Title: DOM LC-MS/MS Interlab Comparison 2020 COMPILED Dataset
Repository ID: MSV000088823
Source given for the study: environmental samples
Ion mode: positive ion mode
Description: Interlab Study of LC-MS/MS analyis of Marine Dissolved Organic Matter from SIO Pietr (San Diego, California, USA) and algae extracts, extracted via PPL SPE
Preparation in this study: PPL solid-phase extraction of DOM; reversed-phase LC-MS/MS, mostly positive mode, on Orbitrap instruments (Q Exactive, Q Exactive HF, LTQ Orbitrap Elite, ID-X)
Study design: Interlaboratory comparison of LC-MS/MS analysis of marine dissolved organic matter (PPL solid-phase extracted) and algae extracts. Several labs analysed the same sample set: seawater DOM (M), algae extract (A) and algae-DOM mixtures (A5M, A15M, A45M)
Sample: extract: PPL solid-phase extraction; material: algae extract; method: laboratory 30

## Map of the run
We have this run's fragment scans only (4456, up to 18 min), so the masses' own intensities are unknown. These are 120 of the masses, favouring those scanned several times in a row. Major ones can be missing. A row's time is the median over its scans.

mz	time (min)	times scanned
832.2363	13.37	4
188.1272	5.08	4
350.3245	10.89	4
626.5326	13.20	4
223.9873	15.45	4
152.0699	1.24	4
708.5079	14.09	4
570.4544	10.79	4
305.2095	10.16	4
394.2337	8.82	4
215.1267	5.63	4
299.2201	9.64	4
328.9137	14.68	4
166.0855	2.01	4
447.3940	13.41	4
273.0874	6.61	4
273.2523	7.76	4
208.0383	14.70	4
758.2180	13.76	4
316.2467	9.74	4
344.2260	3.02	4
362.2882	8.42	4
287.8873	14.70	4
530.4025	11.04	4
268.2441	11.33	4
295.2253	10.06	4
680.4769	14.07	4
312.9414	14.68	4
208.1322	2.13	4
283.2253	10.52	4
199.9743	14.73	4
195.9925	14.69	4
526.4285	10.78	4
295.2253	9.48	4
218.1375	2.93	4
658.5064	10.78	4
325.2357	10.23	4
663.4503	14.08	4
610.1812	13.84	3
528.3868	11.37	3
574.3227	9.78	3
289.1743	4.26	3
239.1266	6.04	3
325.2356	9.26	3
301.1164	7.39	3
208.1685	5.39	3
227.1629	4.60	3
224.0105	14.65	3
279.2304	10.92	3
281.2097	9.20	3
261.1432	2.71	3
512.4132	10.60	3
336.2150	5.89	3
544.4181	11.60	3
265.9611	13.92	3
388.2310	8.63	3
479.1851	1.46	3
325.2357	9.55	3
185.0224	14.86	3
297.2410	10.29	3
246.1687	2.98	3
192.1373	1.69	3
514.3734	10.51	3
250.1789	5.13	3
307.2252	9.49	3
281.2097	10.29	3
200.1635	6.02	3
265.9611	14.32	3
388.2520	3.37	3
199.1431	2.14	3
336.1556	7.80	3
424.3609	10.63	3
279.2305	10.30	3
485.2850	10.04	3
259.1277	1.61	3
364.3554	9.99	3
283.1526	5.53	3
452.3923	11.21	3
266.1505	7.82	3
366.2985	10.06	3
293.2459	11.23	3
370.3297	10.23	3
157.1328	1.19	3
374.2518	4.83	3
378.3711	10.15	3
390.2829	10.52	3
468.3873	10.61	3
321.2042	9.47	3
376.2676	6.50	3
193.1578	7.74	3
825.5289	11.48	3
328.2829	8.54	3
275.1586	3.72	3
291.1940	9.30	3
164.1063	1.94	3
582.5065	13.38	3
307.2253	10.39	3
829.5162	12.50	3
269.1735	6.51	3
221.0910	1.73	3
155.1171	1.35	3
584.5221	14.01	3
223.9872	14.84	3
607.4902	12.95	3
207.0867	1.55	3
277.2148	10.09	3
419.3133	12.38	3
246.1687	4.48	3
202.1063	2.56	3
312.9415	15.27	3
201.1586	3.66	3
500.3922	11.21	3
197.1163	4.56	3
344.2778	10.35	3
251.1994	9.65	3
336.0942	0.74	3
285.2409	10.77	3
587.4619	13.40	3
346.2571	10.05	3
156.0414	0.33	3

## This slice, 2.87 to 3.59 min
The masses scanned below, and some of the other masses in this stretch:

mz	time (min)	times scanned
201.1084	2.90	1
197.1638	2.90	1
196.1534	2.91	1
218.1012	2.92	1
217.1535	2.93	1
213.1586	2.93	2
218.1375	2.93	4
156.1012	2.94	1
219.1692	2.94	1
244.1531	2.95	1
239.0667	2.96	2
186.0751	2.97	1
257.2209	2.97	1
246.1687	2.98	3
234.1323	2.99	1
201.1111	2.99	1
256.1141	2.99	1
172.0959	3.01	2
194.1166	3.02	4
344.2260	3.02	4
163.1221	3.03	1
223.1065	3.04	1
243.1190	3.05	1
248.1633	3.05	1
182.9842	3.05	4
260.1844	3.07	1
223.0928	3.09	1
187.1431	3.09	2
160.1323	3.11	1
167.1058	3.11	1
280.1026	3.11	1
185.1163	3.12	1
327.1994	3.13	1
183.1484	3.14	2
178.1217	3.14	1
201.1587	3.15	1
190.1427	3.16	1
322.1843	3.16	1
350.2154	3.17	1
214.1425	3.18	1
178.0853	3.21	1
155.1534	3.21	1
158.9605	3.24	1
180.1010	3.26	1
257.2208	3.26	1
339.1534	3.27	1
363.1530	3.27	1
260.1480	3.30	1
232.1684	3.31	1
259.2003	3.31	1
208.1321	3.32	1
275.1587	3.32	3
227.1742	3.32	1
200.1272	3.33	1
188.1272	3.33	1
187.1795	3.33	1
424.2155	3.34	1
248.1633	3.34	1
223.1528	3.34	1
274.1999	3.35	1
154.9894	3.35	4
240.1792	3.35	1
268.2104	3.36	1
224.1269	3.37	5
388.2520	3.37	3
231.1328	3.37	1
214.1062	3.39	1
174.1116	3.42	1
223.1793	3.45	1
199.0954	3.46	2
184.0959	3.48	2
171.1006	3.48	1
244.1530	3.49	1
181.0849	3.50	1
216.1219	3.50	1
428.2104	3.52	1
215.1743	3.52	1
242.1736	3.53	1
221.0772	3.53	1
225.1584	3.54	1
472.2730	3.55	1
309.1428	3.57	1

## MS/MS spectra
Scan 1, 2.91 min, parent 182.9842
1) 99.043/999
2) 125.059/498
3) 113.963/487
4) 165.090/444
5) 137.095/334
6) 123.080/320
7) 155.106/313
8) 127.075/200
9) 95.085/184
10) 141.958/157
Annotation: Likely iron adduct ion: FeC5H7N2O2+. (p = 0.93)

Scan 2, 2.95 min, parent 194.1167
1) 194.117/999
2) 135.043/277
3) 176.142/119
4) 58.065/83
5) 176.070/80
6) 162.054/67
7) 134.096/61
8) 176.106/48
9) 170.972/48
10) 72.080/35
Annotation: Ion C11H16NO2+, likely [M+H]+ of C11H15NO2; structure open. (p = 0.82).
Peaks:
  58.065 C3H8N+
  72.080 C4H10N+
  134.096 C9H12N+ (loss of C2H4O2)
  135.043 C8H7O2+ (loss of C3H9N)
  176.106 C11H14NO+ (loss of H2O)
  194.117 C11H16NO2+ precursor

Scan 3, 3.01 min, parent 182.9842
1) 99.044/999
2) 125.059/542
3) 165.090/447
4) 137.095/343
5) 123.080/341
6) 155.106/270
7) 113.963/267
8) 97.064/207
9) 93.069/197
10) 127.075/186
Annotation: Likely iron adduct ion: FeC5H7N2O2+. (p = 0.93)

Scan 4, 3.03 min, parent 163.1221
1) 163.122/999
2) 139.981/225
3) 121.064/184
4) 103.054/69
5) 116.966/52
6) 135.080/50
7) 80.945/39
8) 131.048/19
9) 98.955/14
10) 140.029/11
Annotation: Best ion formula, uncertain: C10H15N2+. This ion alone may not settle the call.

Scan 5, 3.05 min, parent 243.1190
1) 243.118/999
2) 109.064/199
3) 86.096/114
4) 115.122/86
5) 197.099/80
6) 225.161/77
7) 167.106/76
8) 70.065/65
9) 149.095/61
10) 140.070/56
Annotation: Not annotated.

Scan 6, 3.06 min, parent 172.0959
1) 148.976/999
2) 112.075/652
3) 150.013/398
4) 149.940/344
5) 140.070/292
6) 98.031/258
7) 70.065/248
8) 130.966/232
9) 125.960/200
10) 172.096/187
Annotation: Ion C8H14NO3+, likely [M+H]+ of C8H13NO3; structure open. Some main peaks are unassigned, so the spectrum may be mixed.

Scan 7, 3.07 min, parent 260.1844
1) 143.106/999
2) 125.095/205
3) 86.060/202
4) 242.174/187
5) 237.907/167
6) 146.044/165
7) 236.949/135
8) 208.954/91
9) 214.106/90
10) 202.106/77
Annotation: Best ion formula, uncertain: C13H26NO4+. (p = 0.77).
Peaks:
  86.060 C4H8NO+
  125.095 C8H13O+
  143.106 C8H15O2+
  146.044 C5H8NO4+
  202.106 C9H16NO4+ (loss of C4H10)
  242.174 C13H24NO3+ (loss of H2O)

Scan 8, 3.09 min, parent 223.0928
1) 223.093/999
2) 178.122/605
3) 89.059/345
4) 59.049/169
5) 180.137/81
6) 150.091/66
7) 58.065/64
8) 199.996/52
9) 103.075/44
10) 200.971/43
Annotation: Best ion formula, uncertain: C10H16NaO4+. A better scan would help confirm this.

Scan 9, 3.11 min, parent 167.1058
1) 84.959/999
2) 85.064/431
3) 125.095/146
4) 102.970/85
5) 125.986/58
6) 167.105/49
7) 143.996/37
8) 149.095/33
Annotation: Composition C10H15O2+; not identified further. This ion alone may not settle the call. Some main peaks are unassigned, so the spectrum may be mixed.

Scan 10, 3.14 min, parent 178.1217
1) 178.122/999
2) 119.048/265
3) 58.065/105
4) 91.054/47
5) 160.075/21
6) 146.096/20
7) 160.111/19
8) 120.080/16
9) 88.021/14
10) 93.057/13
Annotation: Composition C11H16NO+; not identified further. (p = 1.00).
Peaks:
  58.065 C3H8N+
  91.054 C7H7+ (loss of C4H9NO)
  119.048 C8H7O+ (loss of C3H9N)
  120.080 C8H10N+ (loss of C3H6O)
  146.096 C10H12N+ (loss of CH4O)
  160.111 C11H14N+ (loss of H2O)
  178.122 C11H16NO+ precursor

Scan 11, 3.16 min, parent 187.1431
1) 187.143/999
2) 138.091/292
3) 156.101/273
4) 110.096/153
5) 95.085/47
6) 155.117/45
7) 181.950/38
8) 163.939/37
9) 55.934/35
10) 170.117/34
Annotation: Composition C9H19N2O2+; not identified further. (p = 0.98).
Peaks:
  95.085 C7H11+ (loss of C2H8N2O2)
  110.096 C7H12N+ (loss of C2H7NO2)
  138.091 C8H12NO+
  155.117 C8H15N2O+ (loss of CH4O)
  156.101 C8H14NO2+ (loss of CH5N)
  170.117 C9H16NO2+ (loss of NH3)
  187.143 C9H19N2O2+ precursor

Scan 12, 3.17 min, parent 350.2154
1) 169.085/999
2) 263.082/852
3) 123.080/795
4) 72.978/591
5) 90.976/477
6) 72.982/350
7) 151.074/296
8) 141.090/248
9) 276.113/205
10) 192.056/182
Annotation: Small ions: 123.080 C8H11O+.

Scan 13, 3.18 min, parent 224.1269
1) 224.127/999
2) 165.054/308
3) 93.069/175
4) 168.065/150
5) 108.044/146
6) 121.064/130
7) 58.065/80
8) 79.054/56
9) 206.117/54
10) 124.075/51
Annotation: Composition C12H18NO3+; not identified further. (p = 0.99).
Peaks:
  58.065 C3H8N+
  79.054 C6H7+
  93.069 C7H9+
  108.044 C6H6NO+
  121.064 C8H9O+
  124.075 C7H10NO+
  165.054 C9H9O3+ (loss of C3H9N)
  168.065 C8H10NO3+ (loss of C4H8)
  206.117 C12H16NO2+ (loss of H2O)
  224.127 C12H18NO3+ precursor

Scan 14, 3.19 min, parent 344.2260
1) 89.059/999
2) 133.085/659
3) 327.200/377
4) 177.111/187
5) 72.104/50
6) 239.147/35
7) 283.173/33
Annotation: Best structure, with high confidence: heptaethylene glycol, OCCOCCOCCOCCOCCOCCOCCO (C14H30O8, [M+NH4]+). (p = 0.96). Class: Organooxygen compounds.
Ranked candidates for C14H30O8 [M+NH4]+:
  heptaethylene glycol, OCCOCCOCCOCCOCCOCCOCCO (0.96)
  none of these (0.04)
Peaks:
  89.059 C4H9O2+
  133.085 C6H13O3+
  177.111 C8H17O4+
  327.200 C14H31O8+ (loss of NH3)

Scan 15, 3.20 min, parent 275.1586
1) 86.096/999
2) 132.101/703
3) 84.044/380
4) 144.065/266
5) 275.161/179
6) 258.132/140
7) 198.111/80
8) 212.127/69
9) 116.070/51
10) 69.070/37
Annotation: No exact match. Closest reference: gamma-Glutamylleucine, CC(C)CC(NC(=O)CCC(N)C(=O)O)C(=O)O ([M+H]+ 261.1445), shifted by +14.0157 (+CH2). That gives C12H22N2O5 ([M+H]+). Probably one more CH2 (methylated form or homolog); the site is not known.
Peaks:
  84.044 C4H6NO+
  86.096 C5H12N+
  116.070 C5H10NO2+
  132.101 C6H14NO2+
  144.065 C6H10NO3+
  198.111 C10H16NO3+ (loss of C2H7NO2)
  212.127 C11H18NO3+ (loss of CH5NO2)
  258.132 C12H20NO5+ (loss of NH3)
  275.161 C12H23N2O5+ precursor

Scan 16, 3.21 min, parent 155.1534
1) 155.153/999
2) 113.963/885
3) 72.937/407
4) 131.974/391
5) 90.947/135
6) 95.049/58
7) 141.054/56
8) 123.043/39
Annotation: Best ion formula, uncertain: C9H19N2+. A better scan would help confirm this. Some main peaks are unassigned, so the spectrum may be mixed.

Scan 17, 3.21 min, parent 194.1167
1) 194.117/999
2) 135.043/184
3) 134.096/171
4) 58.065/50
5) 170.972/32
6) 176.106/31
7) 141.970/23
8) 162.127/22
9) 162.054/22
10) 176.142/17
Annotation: Ion C11H16NO2+, likely [M+H]+ of C11H15NO2; structure open. (p = 0.95).
Peaks:
  58.065 C3H8N+
  134.096 C9H12N+ (loss of C2H4O2)
  135.043 C8H7O2+ (loss of C3H9N)
  176.106 C11H14NO+ (loss of H2O)
  194.117 C11H16NO2+ precursor

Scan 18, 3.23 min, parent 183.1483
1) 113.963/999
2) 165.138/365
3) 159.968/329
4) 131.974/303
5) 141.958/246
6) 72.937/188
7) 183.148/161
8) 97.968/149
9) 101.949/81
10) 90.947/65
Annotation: Best ion formula, uncertain: C10H19N2O+. Some main peaks are unassigned, so the spectrum may be mixed.

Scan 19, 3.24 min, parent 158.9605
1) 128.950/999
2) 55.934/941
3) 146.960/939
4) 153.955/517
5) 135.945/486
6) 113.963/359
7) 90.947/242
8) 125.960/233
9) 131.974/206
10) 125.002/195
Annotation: Reads as inorganic or metal-containing ion. (p = 0.80)

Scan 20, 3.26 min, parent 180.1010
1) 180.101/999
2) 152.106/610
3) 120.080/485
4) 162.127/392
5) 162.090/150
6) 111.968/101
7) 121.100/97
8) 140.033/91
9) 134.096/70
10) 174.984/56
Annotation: Ion C10H14NO2+, likely [M+H]+ of C10H13NO2; structure open. (p = 0.73).
Ranked candidates for C10H13NO2 [M+H]+:
  fusaric acid, CCCCc1ccc(C(=O)O)nc1 (0.35)
  none of these (0.65)
Peaks:
  120.080 C8H10N+ (loss of C2H4O2)
  121.100 C9H13+ (loss of CHNO2)
  134.096 C9H12N+ (loss of CH2O2)
  152.106 C9H14NO+ (loss of CO)
  162.090 C10H12NO+ (loss of H2O)
  180.101 C10H14NO2+ precursor

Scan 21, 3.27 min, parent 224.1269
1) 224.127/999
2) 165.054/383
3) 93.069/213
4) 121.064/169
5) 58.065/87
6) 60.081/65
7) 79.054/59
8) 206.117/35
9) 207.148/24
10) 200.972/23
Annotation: Composition C12H18NO3+; not identified further. (p = 1.00).
Peaks:
  58.065 C3H8N+
  60.081 C3H10N+
  79.054 C6H7+
  93.069 C7H9+
  121.064 C8H9O+
  165.054 C9H9O3+ (loss of C3H9N)
  206.117 C12H16NO2+ (loss of H2O)
  224.127 C12H18NO3+ precursor

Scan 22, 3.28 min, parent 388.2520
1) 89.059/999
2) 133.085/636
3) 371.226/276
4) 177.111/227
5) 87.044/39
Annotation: Best structure, with high confidence: Octaethylene glycol, OCCOCCOCCOCCOCCOCCOCCOCCO (C16H34O9, [M+NH4]+). (p = 0.91). Class: Organooxygen compounds.
Ranked candidates for C16H34O9 [M+NH4]+:
  Octaethylene glycol, OCCOCCOCCOCCOCCOCCOCCOCCO (0.91)
  none of these (0.09)
Peaks:
  89.059 C4H9O2+
  133.085 C6H13O3+
  177.111 C8H17O4+
  371.226 C16H35O9+ (loss of NH3)

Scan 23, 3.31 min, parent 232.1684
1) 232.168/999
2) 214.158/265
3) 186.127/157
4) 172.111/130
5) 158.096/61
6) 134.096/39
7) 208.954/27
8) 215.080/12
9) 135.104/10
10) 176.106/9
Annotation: Ion C15H22NO+, likely [M+H]+ of C15H21NO; structure open. (p = 0.92).
Peaks:
  134.096 C9H12N+ (loss of C6H10O)
  158.096 C11H12N+ (loss of C4H10O)
  172.111 C12H14N+ (loss of C3H8O)
  186.127 C13H16N+ (loss of C2H6O)
  214.158 C15H20N+ (loss of H2O)
  232.168 C15H22NO+ precursor

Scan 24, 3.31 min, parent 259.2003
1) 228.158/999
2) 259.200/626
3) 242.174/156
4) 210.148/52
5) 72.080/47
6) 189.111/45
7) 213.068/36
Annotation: Ion C13H27N2O3+, likely [M+H]+ of C13H26N2O3; structure open. (p = 0.97).
Peaks:
  72.080 C4H10N+
  210.148 C12H20NO2+
  228.158 C12H22NO3+ (loss of CH5N)
  242.174 C13H24NO3+ (loss of NH3)
  259.200 C13H27N2O3+ precursor

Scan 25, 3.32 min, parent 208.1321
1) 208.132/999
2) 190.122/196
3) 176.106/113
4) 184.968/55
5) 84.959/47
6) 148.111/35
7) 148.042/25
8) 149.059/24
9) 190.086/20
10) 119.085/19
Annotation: Composition C12H18NO2+; not identified further. (p = 0.99).
Peaks:
  119.085 C9H11+ (loss of C3H7NO2)
  148.111 C10H14N+ (loss of C2H4O2)
  149.059 C9H9O2+ (loss of C3H9N)
  176.106 C11H14NO+ (loss of CH4O)
  190.122 C12H16NO+ (loss of H2O)
  208.132 C12H18NO2+ precursor

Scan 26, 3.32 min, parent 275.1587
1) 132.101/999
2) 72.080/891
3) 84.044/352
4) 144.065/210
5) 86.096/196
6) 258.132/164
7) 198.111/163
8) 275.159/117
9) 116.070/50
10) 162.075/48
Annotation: Ion C12H23N2O5+, likely [M+H]+ of C12H22N2O5; structure open. (p = 0.99). Class: Carboxylic acids and derivatives.
Ranked candidates for C12H22N2O5 [M+H]+:
  COC(=O)C(N)CCC(=O)NC(C(=O)OC)C(C)C (in silico) (0.14)
  none of these (0.86)
Peaks:
  72.080 C4H10N+
  84.044 C4H6NO+
  86.096 C5H12N+
  116.070 C5H10NO2+
  132.101 C6H14NO2+
  144.065 C6H10NO3+
  162.075 C6H12NO4+
  198.111 C10H16NO3+ (loss of C2H7NO2)
  258.132 C12H20NO5+ (loss of NH3)
  275.159 C12H23N2O5+ precursor

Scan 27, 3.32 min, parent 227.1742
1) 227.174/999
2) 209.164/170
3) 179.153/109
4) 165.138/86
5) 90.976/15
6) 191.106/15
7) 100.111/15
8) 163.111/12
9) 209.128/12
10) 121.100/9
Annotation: Composition C12H23N2O2+; not identified further. Possibly formed in the source. (p = 0.97).
Peaks:
  100.111 C6H14N+
  121.100 C9H13+
  163.111 C11H15O+
  165.138 C10H17N2+ (loss of C2H6O2)
  179.153 C11H19N2+ (loss of CH4O2)
  209.164 C12H21N2O+ (loss of H2O)
  227.174 C12H23N2O2+ precursor

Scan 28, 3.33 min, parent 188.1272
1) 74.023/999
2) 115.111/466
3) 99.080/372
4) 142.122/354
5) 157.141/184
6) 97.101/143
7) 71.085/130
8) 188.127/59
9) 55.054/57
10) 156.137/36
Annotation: [M+H]+ of C9H17NO3; best candidate, uncertain: 2-amino-4-oxononanoic acid, CCCCCC(=O)CC(N)C(=O)O. (p = 0.69). Class: Carboxylic acids and derivatives.
Ranked candidates for C9H17NO3 [M+H]+:
  2-amino-4-oxononanoic acid, CCCCCC(=O)CC(N)C(=O)O (0.69)
  none of these (0.31)
Peaks:
  55.054 C4H7+
  71.085 C5H11+
  74.023 C2H4NO2+
  97.101 C7H13+ (loss of C2H5NO3)
  99.080 C6H11O+ (loss of C3H7NO2)
  115.111 C7H15O+ (loss of C2H3NO2)
  142.122 C8H16NO+ (loss of CH2O2)
  188.127 C9H18NO3+ precursor

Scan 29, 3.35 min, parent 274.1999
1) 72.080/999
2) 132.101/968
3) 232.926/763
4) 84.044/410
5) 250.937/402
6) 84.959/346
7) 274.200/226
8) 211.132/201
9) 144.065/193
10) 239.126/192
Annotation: Ion C14H28NO4+, likely [M+H]+ of C14H27NO4; structure open. A better scan would help confirm this. (p = 0.74).
Peaks:
  72.080 C4H10N+
  84.044 C4H6NO+
  132.101 C6H14NO2+
  144.065 C6H10NO3+
  211.132 C12H19O3+
  274.200 C14H28NO4+ precursor

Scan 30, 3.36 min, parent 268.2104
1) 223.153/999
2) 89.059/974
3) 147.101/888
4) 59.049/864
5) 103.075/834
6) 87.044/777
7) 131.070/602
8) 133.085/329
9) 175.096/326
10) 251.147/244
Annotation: Ion C12H30NO5+, likely [M+NH4]+ of C12H26O5; structure open. (p = 0.79). Class: Organooxygen compounds.
Peaks:
  59.049 C3H7O+
  87.044 C4H7O2+
  89.059 C4H9O2+
  103.075 C5H11O2+
  131.070 C6H11O3+
  133.085 C6H13O3+
  147.101 C7H15O3+
  223.153 C10H23O5+ (loss of C2H7N)

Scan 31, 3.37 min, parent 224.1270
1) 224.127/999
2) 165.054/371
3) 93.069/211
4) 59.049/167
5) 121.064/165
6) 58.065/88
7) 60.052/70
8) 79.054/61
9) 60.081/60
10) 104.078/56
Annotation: Composition C12H18NO3+; not identified further. (p = 1.00).
Peaks:
  58.065 C3H8N+
  59.049 C3H7O+
  60.081 C3H10N+
  79.054 C6H7+
  93.069 C7H9+
  121.064 C8H9O+
  165.054 C9H9O3+ (loss of C3H9N)
  224.127 C12H18NO3+ precursor

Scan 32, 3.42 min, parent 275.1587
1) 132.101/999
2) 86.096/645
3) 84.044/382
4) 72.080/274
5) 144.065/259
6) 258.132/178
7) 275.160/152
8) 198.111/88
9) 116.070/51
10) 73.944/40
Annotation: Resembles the [M+H]+ spectrum of gamma-Glutamylleucine (CC(C)CC(NC(=O)CCC(N)C(=O)O)C(=O)O, m/z 261.1445); the precursor differs by +CH2. Formula C12H22N2O5, [M+H]+. Likely change: one more CH2 (methylated form or homolog). Treat the relationship as a lead only.
Peaks:
  84.044 C4H6NO+
  86.096 C5H12N+
  116.070 C5H10NO2+
  132.101 C6H14NO2+
  144.065 C6H10NO3+
  198.111 C10H16NO3+ (loss of C2H7NO2)
  258.132 C12H20NO5+ (loss of NH3)
  275.160 C12H23N2O5+ precursor

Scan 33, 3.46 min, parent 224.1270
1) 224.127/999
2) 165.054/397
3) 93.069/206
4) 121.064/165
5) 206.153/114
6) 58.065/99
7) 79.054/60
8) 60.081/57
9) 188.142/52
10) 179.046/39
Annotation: Composition C12H18NO3+; not identified further. (p = 1.00).
Peaks:
  58.065 C3H8N+
  60.081 C3H10N+
  79.054 C6H7+
  93.069 C7H9+
  121.064 C8H9O+
  165.054 C9H9O3+ (loss of C3H9N)
  224.127 C12H18NO3+ precursor

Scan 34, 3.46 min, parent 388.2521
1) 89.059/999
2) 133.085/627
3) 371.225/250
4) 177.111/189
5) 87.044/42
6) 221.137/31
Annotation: Best structure, with high confidence: Octaethylene glycol, OCCOCCOCCOCCOCCOCCOCCOCCO (C16H34O9, [M+NH4]+). (p = 0.91). Class: Organooxygen compounds.
Ranked candidates for C16H34O9 [M+NH4]+:
  Octaethylene glycol, OCCOCCOCCOCCOCCOCCOCCOCCO (0.91)
  none of these (0.09)
Peaks:
  87.044 C4H7O2+
  89.059 C4H9O2+
  133.085 C6H13O3+
  177.111 C8H17O4+
  371.225 C16H35O9+ (loss of NH3)

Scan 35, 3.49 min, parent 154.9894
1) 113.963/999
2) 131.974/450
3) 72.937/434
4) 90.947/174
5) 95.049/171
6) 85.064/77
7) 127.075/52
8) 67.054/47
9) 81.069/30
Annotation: Reads as inorganic or metal-containing ion. (p = 0.80)

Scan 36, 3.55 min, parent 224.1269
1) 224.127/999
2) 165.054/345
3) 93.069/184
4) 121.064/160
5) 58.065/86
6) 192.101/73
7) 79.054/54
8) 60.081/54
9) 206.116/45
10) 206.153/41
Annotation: Composition C12H18NO3+; not identified further. (p = 1.00).
Peaks:
  58.065 C3H8N+
  60.081 C3H10N+
  79.054 C6H7+
  93.069 C7H9+
  121.064 C8H9O+
  165.054 C9H9O3+ (loss of C3H9N)
  192.101 C11H14NO2+ (loss of CH4O)
  206.116 C12H16NO2+ (loss of H2O)
  224.127 C12H18NO3+ precursor

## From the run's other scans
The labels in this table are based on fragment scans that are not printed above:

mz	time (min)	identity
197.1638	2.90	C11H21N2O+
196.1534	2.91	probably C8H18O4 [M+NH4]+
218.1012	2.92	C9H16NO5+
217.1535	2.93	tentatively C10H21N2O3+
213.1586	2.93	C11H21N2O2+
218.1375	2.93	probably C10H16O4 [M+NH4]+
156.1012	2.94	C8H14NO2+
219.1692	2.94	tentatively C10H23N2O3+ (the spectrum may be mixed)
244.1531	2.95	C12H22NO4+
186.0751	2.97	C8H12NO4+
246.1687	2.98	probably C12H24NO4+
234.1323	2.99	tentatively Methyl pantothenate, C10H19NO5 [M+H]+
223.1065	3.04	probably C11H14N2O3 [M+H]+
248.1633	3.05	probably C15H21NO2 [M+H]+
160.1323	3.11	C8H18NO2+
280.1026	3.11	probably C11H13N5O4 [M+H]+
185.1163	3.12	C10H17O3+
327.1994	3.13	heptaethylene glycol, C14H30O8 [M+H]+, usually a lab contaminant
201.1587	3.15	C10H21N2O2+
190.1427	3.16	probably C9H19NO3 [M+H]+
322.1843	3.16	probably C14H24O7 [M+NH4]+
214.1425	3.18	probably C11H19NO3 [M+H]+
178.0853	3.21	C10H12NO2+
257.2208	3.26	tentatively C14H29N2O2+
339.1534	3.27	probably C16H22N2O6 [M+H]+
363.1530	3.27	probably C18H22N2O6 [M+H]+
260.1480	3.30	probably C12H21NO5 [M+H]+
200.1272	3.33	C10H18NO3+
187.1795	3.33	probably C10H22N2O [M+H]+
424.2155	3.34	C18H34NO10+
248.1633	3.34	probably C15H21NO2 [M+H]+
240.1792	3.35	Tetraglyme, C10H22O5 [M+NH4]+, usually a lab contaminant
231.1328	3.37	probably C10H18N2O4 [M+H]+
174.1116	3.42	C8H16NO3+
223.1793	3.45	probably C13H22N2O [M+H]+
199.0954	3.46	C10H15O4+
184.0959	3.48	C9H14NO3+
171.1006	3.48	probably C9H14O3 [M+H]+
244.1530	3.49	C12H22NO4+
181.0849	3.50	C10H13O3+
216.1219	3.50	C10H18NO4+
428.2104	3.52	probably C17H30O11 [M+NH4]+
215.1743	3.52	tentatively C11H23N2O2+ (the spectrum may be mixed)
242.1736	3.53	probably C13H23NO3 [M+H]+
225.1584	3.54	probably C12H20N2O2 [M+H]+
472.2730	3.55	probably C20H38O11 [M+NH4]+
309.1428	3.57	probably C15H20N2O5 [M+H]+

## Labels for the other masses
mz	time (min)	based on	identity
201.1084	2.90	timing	probably [M+Na]+ of the molecule that gives 196.1534 (C8H18O4)
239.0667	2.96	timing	probably [M+K]+ of the molecule that gives 218.1375 (C10H16O4)
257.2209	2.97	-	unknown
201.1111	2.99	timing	probably [M+H]+ of the molecule that gives 218.1375 (C10H16O4)
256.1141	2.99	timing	probably [M+Na]+ of the molecule that gives 234.1323 (tentatively Methyl pantothenate)
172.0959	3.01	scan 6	probably C8H13NO3 [M+H]+ (the spectrum may be mixed)
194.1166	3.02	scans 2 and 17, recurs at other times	probably C11H15NO2 [M+H]+ (perhaps background, or a peak's tail)
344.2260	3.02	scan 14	heptaethylene glycol, C14H30O8 [M+NH4]+, usually a lab contaminant
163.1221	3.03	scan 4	tentatively C10H15N2+
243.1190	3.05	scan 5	unknown
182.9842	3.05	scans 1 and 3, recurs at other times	probably an iron adduct ion (perhaps background, or a peak's tail)
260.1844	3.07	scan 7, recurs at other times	tentatively C13H26NO4+ (perhaps background, or a peak's tail)
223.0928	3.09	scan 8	tentatively C10H16NaO4+
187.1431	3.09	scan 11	C9H19N2O2+
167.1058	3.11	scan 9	probably C10H15O2+ (the spectrum may be mixed)
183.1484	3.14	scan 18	tentatively C10H19N2O+ (the spectrum may be mixed)
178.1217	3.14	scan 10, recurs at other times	C11H16NO+ (perhaps background, or a peak's tail)
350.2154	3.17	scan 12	unknown
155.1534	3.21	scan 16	tentatively C9H19N2+ (the spectrum may be mixed)
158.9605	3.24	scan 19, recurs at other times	probably an inorganic or metal-containing ion (perhaps background, or a peak's tail)
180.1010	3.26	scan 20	probably C10H13NO2 [M+H]+
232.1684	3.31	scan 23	probably C15H21NO [M+H]+
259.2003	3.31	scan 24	probably C13H26N2O3 [M+H]+
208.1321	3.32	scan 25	C12H18NO2+
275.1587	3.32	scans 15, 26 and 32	probably C12H22N2O5 [M+H]+
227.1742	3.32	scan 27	C12H23N2O2+
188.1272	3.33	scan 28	tentatively 2-amino-4-oxononanoic acid, C9H17NO3 [M+H]+
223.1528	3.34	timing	probably [M+H]+ of the molecule that gives 240.1792 (Tetraglyme), usually a lab contaminant
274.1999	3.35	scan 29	probably C14H27NO4 [M+H]+
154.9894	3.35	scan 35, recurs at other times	probably an inorganic or metal-containing ion (perhaps background, or a peak's tail)
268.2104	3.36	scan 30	probably C12H26O5 [M+NH4]+
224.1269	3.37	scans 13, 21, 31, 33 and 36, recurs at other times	C12H18NO3+ (perhaps background, or a peak's tail)
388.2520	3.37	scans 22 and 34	Octaethylene glycol, C16H34O9 [M+NH4]+, usually a lab contaminant
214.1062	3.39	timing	probably [M+H-NH3]+ of the molecule that gives 231.1328 (C10H18N2O4)
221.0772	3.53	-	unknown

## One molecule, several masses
- At 2.91 min, 2 masses probably come from one molecule, C8H18O4: 196.1534 [M+NH4]+ and 201.1084 [M+Na]+.
- At 2.93 min, 3 masses probably come from one molecule, C10H16O4: 218.1375 [M+NH4]+, 201.1111 [M+H]+ and 239.0667 [M+K]+.
- At 2.99 min, 2 masses probably come from one molecule, tentatively Methyl pantothenate (C10H19NO5): 234.1323 [M+H]+ and 256.1141 [M+Na]+.
- At 3.35 min, 2 masses probably come from one molecule, Tetraglyme (C10H22O5), usually a lab contaminant: 240.1792 [M+NH4]+ and 223.1528 [M+H]+.
- At 3.37 min, 2 masses probably come from one molecule, C10H18N2O4: 231.1328 [M+H]+ and 214.1062 [M+H-NH3]+.